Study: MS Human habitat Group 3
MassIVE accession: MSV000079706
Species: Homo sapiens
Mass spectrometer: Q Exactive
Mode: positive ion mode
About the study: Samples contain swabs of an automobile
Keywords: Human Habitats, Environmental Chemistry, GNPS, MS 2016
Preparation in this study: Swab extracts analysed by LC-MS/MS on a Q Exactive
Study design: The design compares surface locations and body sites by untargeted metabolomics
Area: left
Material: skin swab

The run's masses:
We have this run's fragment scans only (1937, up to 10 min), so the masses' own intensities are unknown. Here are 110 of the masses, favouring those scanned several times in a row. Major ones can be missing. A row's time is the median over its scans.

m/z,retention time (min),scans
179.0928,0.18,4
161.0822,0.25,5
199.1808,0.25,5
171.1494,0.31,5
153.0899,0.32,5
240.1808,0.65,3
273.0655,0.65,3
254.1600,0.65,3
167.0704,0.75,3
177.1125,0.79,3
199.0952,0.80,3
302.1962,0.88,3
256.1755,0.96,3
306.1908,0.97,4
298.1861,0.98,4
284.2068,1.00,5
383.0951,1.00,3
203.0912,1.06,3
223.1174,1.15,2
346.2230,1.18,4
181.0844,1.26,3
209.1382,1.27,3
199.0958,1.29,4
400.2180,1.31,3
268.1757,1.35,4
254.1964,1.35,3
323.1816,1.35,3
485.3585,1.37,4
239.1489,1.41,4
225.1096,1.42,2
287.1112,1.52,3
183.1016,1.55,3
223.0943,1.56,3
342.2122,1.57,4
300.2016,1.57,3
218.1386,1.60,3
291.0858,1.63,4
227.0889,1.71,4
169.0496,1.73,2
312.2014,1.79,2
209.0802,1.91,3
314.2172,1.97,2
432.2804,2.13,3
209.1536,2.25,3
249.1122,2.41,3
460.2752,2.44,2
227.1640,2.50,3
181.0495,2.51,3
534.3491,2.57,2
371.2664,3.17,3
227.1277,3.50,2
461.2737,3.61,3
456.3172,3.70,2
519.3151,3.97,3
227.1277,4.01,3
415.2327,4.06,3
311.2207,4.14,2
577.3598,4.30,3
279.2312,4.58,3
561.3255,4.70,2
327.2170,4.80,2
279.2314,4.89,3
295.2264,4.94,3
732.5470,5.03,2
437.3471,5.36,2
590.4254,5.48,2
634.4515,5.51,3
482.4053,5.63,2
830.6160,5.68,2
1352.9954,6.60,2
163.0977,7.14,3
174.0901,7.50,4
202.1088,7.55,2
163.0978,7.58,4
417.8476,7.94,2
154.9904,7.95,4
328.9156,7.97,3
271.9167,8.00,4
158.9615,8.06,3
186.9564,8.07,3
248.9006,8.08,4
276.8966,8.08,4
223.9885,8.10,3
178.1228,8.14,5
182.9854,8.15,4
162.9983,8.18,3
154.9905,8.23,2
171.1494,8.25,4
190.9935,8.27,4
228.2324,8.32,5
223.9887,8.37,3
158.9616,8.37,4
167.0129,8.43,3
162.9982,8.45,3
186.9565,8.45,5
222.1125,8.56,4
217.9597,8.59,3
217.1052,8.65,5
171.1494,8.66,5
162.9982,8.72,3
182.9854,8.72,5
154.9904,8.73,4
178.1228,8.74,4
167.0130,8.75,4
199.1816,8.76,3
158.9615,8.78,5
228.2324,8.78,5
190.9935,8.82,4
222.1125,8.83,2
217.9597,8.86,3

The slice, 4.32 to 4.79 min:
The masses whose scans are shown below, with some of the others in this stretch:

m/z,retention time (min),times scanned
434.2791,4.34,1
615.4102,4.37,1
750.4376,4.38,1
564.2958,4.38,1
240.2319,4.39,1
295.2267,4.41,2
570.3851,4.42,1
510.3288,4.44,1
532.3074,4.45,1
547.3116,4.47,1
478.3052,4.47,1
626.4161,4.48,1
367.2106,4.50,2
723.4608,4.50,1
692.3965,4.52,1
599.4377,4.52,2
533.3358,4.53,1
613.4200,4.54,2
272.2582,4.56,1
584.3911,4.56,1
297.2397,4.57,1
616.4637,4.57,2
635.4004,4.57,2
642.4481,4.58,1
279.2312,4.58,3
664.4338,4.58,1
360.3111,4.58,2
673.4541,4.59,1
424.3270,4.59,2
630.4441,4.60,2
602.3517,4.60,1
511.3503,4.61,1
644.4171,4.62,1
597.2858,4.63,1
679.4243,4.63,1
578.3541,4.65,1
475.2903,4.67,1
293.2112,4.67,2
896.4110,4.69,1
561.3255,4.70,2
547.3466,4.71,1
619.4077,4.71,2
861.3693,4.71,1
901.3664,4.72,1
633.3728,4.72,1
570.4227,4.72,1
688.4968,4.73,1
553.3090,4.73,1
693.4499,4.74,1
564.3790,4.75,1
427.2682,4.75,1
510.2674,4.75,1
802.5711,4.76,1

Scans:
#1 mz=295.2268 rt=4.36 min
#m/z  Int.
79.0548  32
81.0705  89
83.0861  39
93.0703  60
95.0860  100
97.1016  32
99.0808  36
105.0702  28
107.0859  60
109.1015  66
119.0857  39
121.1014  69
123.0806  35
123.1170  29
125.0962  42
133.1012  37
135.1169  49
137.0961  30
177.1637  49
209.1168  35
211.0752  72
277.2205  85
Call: Ion C18H31O3+, likely [M+H]+ of C18H30O3; structure open.
Peak formulas, by exact mass: 79.0548: C6H7+; 81.0705: C6H9+; 83.0861: C6H11+; 93.0703: C7H9+; 95.0860: C7H11+; 97.1016: C7H13+; 99.0808: C6H11O+; 105.0702: C8H9+; 107.0859: C8H11+; 109.1015: C8H13+; 119.0857: C9H11+; 121.1014: C9H13+; 123.0806: C8H11O+; 123.1170: C9H15+; 125.0962: C8H13O+; 135.1169: C10H15+; 137.0961: C9H13O+; 177.1637: C13H21+; 209.1168: C12H17O3+

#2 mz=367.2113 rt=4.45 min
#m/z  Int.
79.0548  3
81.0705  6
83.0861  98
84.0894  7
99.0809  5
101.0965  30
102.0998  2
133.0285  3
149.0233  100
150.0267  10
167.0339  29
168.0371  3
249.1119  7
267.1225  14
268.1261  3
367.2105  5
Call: Ion formula C20H31O6+; adduct and structure open.
Peak formulas, by exact mass: 81.0705: C6H9+; 83.0861: C6H11+; 99.0809: C6H11O+; 101.0965: C6H13O+; 149.0233: C8H5O3+; 167.0339: C8H7O4+; 249.1119: C14H17O4+; 267.1225: C14H19O5+; 367.2105: precursor

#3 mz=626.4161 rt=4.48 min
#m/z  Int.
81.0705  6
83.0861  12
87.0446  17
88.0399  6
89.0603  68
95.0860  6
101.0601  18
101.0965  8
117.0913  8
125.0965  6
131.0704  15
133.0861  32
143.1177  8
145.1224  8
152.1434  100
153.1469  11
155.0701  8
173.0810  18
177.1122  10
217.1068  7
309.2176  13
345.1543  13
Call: Low-mass fragments fit 152.1434 C10H18N+, 145.1224 C8H17O2+, 131.0704 C6H11O3+, 125.0965 C8H13O+, 117.0913 C6H13O2+, 101.0965 C6H13O+, 101.0601 C5H9O2+, 95.0860 C7H11+, 89.0603 C4H9O2+, 88.0399 C3H6NO2+, 87.0446 C4H7O2+, 83.0861 C6H11+, 81.0705 C6H9+.

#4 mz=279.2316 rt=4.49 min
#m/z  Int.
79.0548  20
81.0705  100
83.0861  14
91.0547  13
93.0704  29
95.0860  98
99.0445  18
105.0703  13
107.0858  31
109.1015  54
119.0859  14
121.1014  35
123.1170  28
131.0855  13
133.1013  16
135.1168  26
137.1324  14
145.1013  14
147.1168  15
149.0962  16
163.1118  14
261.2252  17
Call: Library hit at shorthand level: FA 18:3 | C18H30O2 | [M+H]+.
Peak formulas, by exact mass: 79.0548: C6H7+; 81.0705: C6H9+; 83.0861: C6H11+; 91.0547: C7H7+; 93.0704: C7H9+; 95.0860: C7H11+; 105.0703: C8H9+; 107.0858: C8H11+; 109.1015: C8H13+; 119.0859: C9H11+; 121.1014: C9H13+; 123.1170: C9H15+; 131.0855: C10H11+; 135.1168: C10H15+; 137.1324: C10H17+; 145.1013: C11H13+; 147.1168: C11H15+; 149.0962: C10H13O+; 163.1118: C11H15O+

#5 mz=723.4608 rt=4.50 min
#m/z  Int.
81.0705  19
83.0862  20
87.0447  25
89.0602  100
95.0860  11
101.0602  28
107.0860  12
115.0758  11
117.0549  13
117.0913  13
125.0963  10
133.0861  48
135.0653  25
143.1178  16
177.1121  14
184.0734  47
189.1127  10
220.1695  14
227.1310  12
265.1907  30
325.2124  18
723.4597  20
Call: Low-mass fragments fit 143.1178 C7H15N2O+, 125.0963 C8H13O+, 117.0913 C6H13O2+, 117.0549 C5H9O3+, 115.0758 C6H11O2+, 107.0860 C8H11+, 101.0602 C5H9O2+, 95.0860 C7H11+, 89.0602 C4H9O2+, 87.0447 C4H7O2+, 83.0862 C6H11+, 81.0705 C6H9+.

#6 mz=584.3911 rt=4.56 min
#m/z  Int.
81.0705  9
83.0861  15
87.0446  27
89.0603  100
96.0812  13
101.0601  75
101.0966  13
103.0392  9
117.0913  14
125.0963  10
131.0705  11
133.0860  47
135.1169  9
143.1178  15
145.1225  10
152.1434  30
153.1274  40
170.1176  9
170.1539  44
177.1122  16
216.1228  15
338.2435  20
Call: Tentative formulas, best first: C30H54N3O8+, score 0.68. The first would be C30H53N3O8 as [M+H]+. Under C30H54N3O8+: fragments: 338.2435 C18H32N3O3+, 216.1228 C10H18NO4+, 170.1539 C10H20NO+, 170.1176 C9H16NO2+, 153.1274 C10H17O+, 152.1434 C10H18N+, 145.1225 C8H17O2+, 143.1178 C7H15N2O+, 135.1169 C10H15+, 131.0705 C6H11O3+, 125.0963 C8H13O+, 117.0913 C6H13O2+, 103.0392 C4H7O3+, 101.0966 C6H13O+, 101.0601 C5H9O2+, 96.0812 C6H10N+, 87.0446 C4H7O2+, 83.0861 C6H11+, 81.0705 C6H9+.

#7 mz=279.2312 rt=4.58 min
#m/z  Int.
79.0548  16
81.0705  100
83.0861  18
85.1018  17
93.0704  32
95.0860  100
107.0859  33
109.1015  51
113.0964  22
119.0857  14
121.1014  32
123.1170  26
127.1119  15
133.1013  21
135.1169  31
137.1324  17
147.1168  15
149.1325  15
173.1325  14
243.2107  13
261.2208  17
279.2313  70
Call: Ion formula C18H31O2+; adduct and structure open. Likely class: Fatty Acyls.
Peak formulas, by exact mass: 79.0548: C6H7+; 81.0705: C6H9+; 83.0861: C6H11+; 85.1018: C6H13+; 93.0704: C7H9+; 95.0860: C7H11+; 107.0859: C8H11+; 109.1015: C8H13+; 113.0964: C7H13O+; 119.0857: C9H11+; 121.1014: C9H13+; 123.1170: C9H15+; 127.1119: C8H15O+; 135.1169: C10H15+; 137.1324: C10H17+; 147.1168: C11H15+; 149.1325: C11H17+; 243.2107: C18H27+; 261.2208: C18H29O+; 279.2313: precursor

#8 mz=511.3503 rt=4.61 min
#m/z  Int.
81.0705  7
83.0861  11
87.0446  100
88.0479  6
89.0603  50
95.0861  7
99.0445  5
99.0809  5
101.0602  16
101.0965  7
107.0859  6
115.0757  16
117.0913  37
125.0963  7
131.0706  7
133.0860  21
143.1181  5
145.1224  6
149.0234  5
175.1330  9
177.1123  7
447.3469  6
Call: Tentative formulas, best first: C24H52N2O7P+, score 0.08. Low-mass fragments fit 145.1224 C8H17O2+, 131.0706 C6H11O3+, 125.0963 C8H13O+, 117.0913 C6H13O2+, 115.0757 C6H11O2+, 107.0859 C8H11+, 101.0965 C6H13O+, 101.0602 C5H9O2+, 99.0809 C6H11O+, 95.0861 C7H11+, 89.0603 C4H9O2+, 87.0446 C4H7O2+, 83.0861 C6H11+, 81.0705 C6H9+.

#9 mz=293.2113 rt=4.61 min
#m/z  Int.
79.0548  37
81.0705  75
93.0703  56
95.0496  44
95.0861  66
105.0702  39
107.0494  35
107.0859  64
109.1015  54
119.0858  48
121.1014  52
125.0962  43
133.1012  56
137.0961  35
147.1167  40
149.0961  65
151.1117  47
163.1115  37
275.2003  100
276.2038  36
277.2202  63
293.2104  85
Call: Ion formula C18H29O3+; adduct and structure open.
Peak formulas, by exact mass: 79.0548: C6H7+; 81.0705: C6H9+; 93.0703: C7H9+; 95.0496: C6H7O+; 95.0861: C7H11+; 105.0702: C8H9+; 107.0494: C7H7O+; 107.0859: C8H11+; 109.1015: C8H13+; 119.0858: C9H11+; 121.1014: C9H13+; 125.0962: C8H13O+; 137.0961: C9H13O+; 147.1167: C11H15+; 149.0961: C10H13O+; 151.1117: C10H15O+; 163.1115: C11H15O+; 275.2003: C18H27O2+; 293.2104: precursor

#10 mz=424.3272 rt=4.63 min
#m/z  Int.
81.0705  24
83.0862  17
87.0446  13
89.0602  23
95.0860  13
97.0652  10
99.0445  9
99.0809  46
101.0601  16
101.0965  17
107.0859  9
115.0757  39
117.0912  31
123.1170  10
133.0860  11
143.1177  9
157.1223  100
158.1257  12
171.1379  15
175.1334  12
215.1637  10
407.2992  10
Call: Ion C21H46NO7+, likely [M+NH4]+ of C21H42O7; structure open.
Peak formulas, by exact mass: 81.0705: C6H9+; 83.0862: C6H11+; 87.0446: C4H7O2+; 89.0602: C4H9O2+; 95.0860: C7H11+; 97.0652: C6H9O+; 99.0445: C5H7O2+; 99.0809: C6H11O+; 101.0601: C5H9O2+; 101.0965: C6H13O+; 107.0859: C8H11+; 115.0757: C6H11O2+; 117.0912: C6H13O2+; 123.1170: C9H15+; 157.1223: C9H17O2+; 171.1379: C10H19O2+; 175.1334: C9H19O3+; 215.1637: C12H23O3+
Ranked candidates for C21H42O7 [M+NH4]+: 17% C=CCOCC(C)OCC(C)OCC(C)OCC(C)OCC(C)OCC(C)O; 4% C=CCOCCCOCCCOCCCOCCCOCCCOCCCO (in silico); 79% other

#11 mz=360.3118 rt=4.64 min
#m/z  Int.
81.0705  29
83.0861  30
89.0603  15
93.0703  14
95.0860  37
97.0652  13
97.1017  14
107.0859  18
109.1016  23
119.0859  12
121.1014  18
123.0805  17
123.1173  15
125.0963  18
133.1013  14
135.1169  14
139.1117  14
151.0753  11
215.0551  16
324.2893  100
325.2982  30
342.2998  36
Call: Ion formula probably C20H42NO4+.
Peak formulas, by exact mass: 81.0705: C6H9+; 83.0861: C6H11+; 93.0703: C7H9+; 95.0860: C7H11+; 97.0652: C6H9O+; 97.1017: C7H13+; 107.0859: C8H11+; 109.1016: C8H13+; 119.0859: C9H11+; 121.1014: C9H13+; 123.0805: C8H11O+; 123.1173: C9H15+; 125.0963: C8H13O+; 135.1169: C10H15+; 139.1117: C9H15O+; 151.0753: C9H11O2+; 324.2893: C20H38NO2+; 342.2998: C20H40NO3+

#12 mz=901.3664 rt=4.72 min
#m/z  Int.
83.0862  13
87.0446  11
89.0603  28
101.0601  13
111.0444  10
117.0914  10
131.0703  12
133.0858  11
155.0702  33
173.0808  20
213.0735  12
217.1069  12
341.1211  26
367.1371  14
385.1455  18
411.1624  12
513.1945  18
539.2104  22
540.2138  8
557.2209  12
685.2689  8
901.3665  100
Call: Low-mass fragments fit 131.0703 C6H11O3+, 117.0914 C6H13O2+, 111.0444 C6H7O2+, 101.0601 C5H9O2+, 89.0603 C4H9O2+, 87.0446 C4H7O2+, 83.0862 C6H11+.

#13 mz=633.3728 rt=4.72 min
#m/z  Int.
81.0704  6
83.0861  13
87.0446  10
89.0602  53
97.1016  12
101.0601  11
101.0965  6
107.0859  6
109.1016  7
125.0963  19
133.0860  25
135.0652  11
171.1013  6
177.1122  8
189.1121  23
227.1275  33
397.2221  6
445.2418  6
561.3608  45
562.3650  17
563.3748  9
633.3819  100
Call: Low-mass fragments fit 125.0963 C8H13O+, 109.1016 C8H13+, 107.0859 C8H11+, 101.0965 C6H13O+, 101.0601 C5H9O2+, 97.1016 C7H13+, 89.0602 C4H9O2+, 87.0446 C4H7O2+, 83.0861 C6H11+, 81.0704 C6H9+.

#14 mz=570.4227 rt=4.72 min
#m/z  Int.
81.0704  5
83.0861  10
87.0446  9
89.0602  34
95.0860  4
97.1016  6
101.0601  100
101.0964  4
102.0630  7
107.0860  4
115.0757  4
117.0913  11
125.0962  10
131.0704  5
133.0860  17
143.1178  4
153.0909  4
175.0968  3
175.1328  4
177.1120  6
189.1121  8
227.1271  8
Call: Low-mass fragments fit 131.0704 C6H11O3+, 125.0962 C8H13O+, 117.0913 C6H13O2+, 101.0601 C5H9O2+, 97.1016 C7H13+, 89.0602 C4H9O2+, 87.0446 C4H7O2+, 83.0861 C6H11+, 81.0704 C6H9+.

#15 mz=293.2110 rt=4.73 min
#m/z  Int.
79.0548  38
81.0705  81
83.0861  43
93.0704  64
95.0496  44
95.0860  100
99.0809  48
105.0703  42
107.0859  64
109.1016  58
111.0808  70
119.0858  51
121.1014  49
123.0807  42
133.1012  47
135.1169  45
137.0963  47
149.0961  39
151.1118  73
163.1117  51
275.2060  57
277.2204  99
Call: Low-mass fragments fit 163.1117 C11H15O+, 151.1118 C10H15O+, 149.0961 C10H13O+, 137.0963 C9H13O+, 135.1169 C10H15+, 123.0807 C8H11O+, 121.1014 C9H13+, 119.0858 C9H11+, 111.0808 C7H11O+, 109.1016 C8H13+, 107.0859 C8H11+, 105.0703 C8H9+, 99.0809 C6H11O+, 95.0860 C7H11+, 95.0496 C6H7O+, 93.0704 C7H9+, 83.0861 C6H11+, 81.0705 C6H9+, 79.0548 C6H7+.

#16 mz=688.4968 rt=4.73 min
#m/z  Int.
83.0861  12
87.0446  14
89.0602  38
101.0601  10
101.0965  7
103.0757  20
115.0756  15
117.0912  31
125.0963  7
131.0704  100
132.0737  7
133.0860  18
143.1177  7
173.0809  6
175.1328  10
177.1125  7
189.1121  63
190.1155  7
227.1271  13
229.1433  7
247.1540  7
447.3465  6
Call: Low-mass fragments fit 131.0704 C6H11O3+, 125.0963 C8H13O+, 117.0912 C6H13O2+, 115.0756 C6H11O2+, 103.0757 C5H11O2+, 101.0965 C6H13O+, 101.0601 C5H9O2+, 89.0602 C4H9O2+, 87.0446 C4H7O2+, 83.0861 C6H11+.

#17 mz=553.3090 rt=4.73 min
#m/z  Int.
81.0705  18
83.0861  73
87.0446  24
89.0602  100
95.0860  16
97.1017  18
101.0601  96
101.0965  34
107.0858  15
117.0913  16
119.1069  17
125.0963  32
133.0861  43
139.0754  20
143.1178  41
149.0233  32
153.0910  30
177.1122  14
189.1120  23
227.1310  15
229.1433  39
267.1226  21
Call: Low-mass fragments fit 143.1178 C7H15N2O+, 125.0963 C8H13O+, 119.1069 C6H15O2+, 117.0913 C6H13O2+, 107.0858 C8H11+, 101.0965 C6H13O+, 101.0601 C5H9O2+, 97.1017 C7H13+, 95.0860 C7H11+, 89.0602 C4H9O2+, 87.0446 C4H7O2+, 83.0861 C6H11+, 81.0705 C6H9+.

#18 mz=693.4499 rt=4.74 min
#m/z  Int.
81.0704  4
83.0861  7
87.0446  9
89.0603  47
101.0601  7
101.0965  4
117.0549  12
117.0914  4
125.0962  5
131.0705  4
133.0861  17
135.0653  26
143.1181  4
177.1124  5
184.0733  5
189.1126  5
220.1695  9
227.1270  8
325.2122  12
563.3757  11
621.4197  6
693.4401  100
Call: Low-mass fragments fit 143.1181 C7H15N2O+, 131.0705 C6H11O3+, 125.0962 C8H13O+, 117.0914 C6H13O2+, 117.0549 C5H9O3+, 101.0965 C6H13O+, 101.0601 C5H9O2+, 89.0603 C4H9O2+, 87.0446 C4H7O2+, 83.0861 C6H11+, 81.0704 C6H9+.

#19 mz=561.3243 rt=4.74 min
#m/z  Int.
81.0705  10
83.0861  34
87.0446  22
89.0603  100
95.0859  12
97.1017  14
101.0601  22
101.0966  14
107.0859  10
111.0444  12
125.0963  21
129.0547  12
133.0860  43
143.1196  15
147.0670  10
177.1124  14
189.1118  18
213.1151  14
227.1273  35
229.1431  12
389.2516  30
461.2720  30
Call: Ion formula probably C28H49O11+.
Peak formulas, by exact mass: 81.0705: C6H9+; 83.0861: C6H11+; 87.0446: C4H7O2+; 89.0603: C4H9O2+; 95.0859: C7H11+; 97.1017: C7H13+; 101.0601: C5H9O2+; 101.0966: C6H13O+; 107.0859: C8H11+; 111.0444: C6H7O2+; 125.0963: C8H13O+; 129.0547: C6H9O3+; 189.1118: C9H17O4+; 227.1273: C12H19O4+; 229.1431: C12H21O4+

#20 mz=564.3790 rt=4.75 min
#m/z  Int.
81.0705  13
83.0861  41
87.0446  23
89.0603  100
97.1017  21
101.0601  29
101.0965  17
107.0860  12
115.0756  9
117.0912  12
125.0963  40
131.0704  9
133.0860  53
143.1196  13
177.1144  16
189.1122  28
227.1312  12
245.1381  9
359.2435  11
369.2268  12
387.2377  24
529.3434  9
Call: Low-mass fragments fit 131.0704 C6H11O3+, 125.0963 C8H13O+, 117.0912 C6H13O2+, 115.0756 C6H11O2+, 107.0860 C8H11+, 101.0965 C6H13O+, 101.0601 C5H9O2+, 97.1017 C7H13+, 89.0603 C4H9O2+, 87.0446 C4H7O2+, 83.0861 C6H11+, 81.0705 C6H9+.

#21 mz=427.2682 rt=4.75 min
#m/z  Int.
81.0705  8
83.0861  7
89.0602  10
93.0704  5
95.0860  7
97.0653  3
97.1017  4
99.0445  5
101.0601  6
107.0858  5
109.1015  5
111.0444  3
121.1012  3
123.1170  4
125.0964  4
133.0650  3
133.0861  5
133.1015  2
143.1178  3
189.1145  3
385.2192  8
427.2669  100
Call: Low-mass fragments fit 125.0964 C8H13O+, 123.1170 C9H15+, 121.1012 C9H13+, 111.0444 C6H7O2+, 109.1015 C8H13+, 107.0858 C8H11+, 101.0601 C5H9O2+, 99.0445 C5H7O2+, 97.1017 C7H13+, 97.0653 C6H9O+, 95.0860 C7H11+, 93.0704 C7H9+, 89.0602 C4H9O2+, 83.0861 C6H11+, 81.0705 C6H9+.

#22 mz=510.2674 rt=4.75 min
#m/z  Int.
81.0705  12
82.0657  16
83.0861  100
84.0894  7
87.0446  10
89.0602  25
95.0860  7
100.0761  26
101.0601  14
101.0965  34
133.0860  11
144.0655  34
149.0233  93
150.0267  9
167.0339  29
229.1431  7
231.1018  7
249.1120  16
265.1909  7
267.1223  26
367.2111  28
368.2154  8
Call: Tentative formulas, best first: C24H41NNaO9+, score 0.43. Low-mass fragments fit 144.0655 C6H10NO3+, 101.0965 C6H13O+, 101.0601 C5H9O2+, 100.0761 C5H10NO+, 95.0860 C7H11+, 89.0602 C4H9O2+, 87.0446 C4H7O2+, 83.0861 C6H11+, 82.0657 C5H8N+, 81.0705 C6H9+.

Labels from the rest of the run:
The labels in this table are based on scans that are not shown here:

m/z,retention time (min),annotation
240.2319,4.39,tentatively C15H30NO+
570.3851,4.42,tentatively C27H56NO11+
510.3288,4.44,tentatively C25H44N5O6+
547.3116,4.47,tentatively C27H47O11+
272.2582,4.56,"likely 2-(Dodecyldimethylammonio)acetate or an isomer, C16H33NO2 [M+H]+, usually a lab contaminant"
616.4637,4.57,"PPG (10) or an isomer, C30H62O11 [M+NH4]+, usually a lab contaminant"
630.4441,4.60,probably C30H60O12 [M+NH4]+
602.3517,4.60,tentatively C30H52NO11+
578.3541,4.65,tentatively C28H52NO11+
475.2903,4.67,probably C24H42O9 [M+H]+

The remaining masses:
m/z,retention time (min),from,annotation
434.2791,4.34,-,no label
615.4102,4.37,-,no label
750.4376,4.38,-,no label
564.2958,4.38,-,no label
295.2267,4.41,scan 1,probably C18H30O3 [M+H]+
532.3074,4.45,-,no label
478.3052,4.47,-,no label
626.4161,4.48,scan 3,no label
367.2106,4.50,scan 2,C20H31O6+
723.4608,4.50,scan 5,no label
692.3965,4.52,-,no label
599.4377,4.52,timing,"probably [M+H]+ of the molecule that gives 616.4637 (PPG (10) or an isomer), usually a lab contaminant"
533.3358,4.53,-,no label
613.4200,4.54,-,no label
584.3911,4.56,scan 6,no label
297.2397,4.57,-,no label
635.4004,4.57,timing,probably [M+Na]+ of the molecule that gives 630.4441 (C30H60O12)
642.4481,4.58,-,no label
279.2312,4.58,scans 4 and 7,"putatively FA 18:3, C18H30O2 [M+H]+"
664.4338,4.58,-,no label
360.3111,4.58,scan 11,tentatively C20H42NO4+
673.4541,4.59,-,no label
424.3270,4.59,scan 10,probably C21H42O7 [M+NH4]+
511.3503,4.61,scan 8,no label
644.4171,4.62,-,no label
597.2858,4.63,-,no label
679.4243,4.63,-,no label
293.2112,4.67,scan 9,C18H29O3+
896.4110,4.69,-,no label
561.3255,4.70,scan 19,tentatively C28H49O11+
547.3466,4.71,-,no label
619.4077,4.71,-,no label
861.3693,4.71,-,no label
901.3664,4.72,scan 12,no label
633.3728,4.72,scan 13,no label
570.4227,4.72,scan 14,no label
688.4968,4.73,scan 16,no label
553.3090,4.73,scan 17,no label
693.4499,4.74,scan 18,no label
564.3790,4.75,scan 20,no label
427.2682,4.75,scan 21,no label
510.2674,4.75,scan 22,no label
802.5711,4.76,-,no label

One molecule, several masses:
- At 4.57 min, 2 masses probably come from one molecule, PPG (10) or an isomer (C30H62O11), usually a lab contaminant: 616.4637 [M+NH4]+ and 599.4377 [M+H]+.
- At 4.60 min, 2 masses probably come from one molecule, C30H60O12: 630.4441 [M+NH4]+ and 635.4004 [M+Na]+.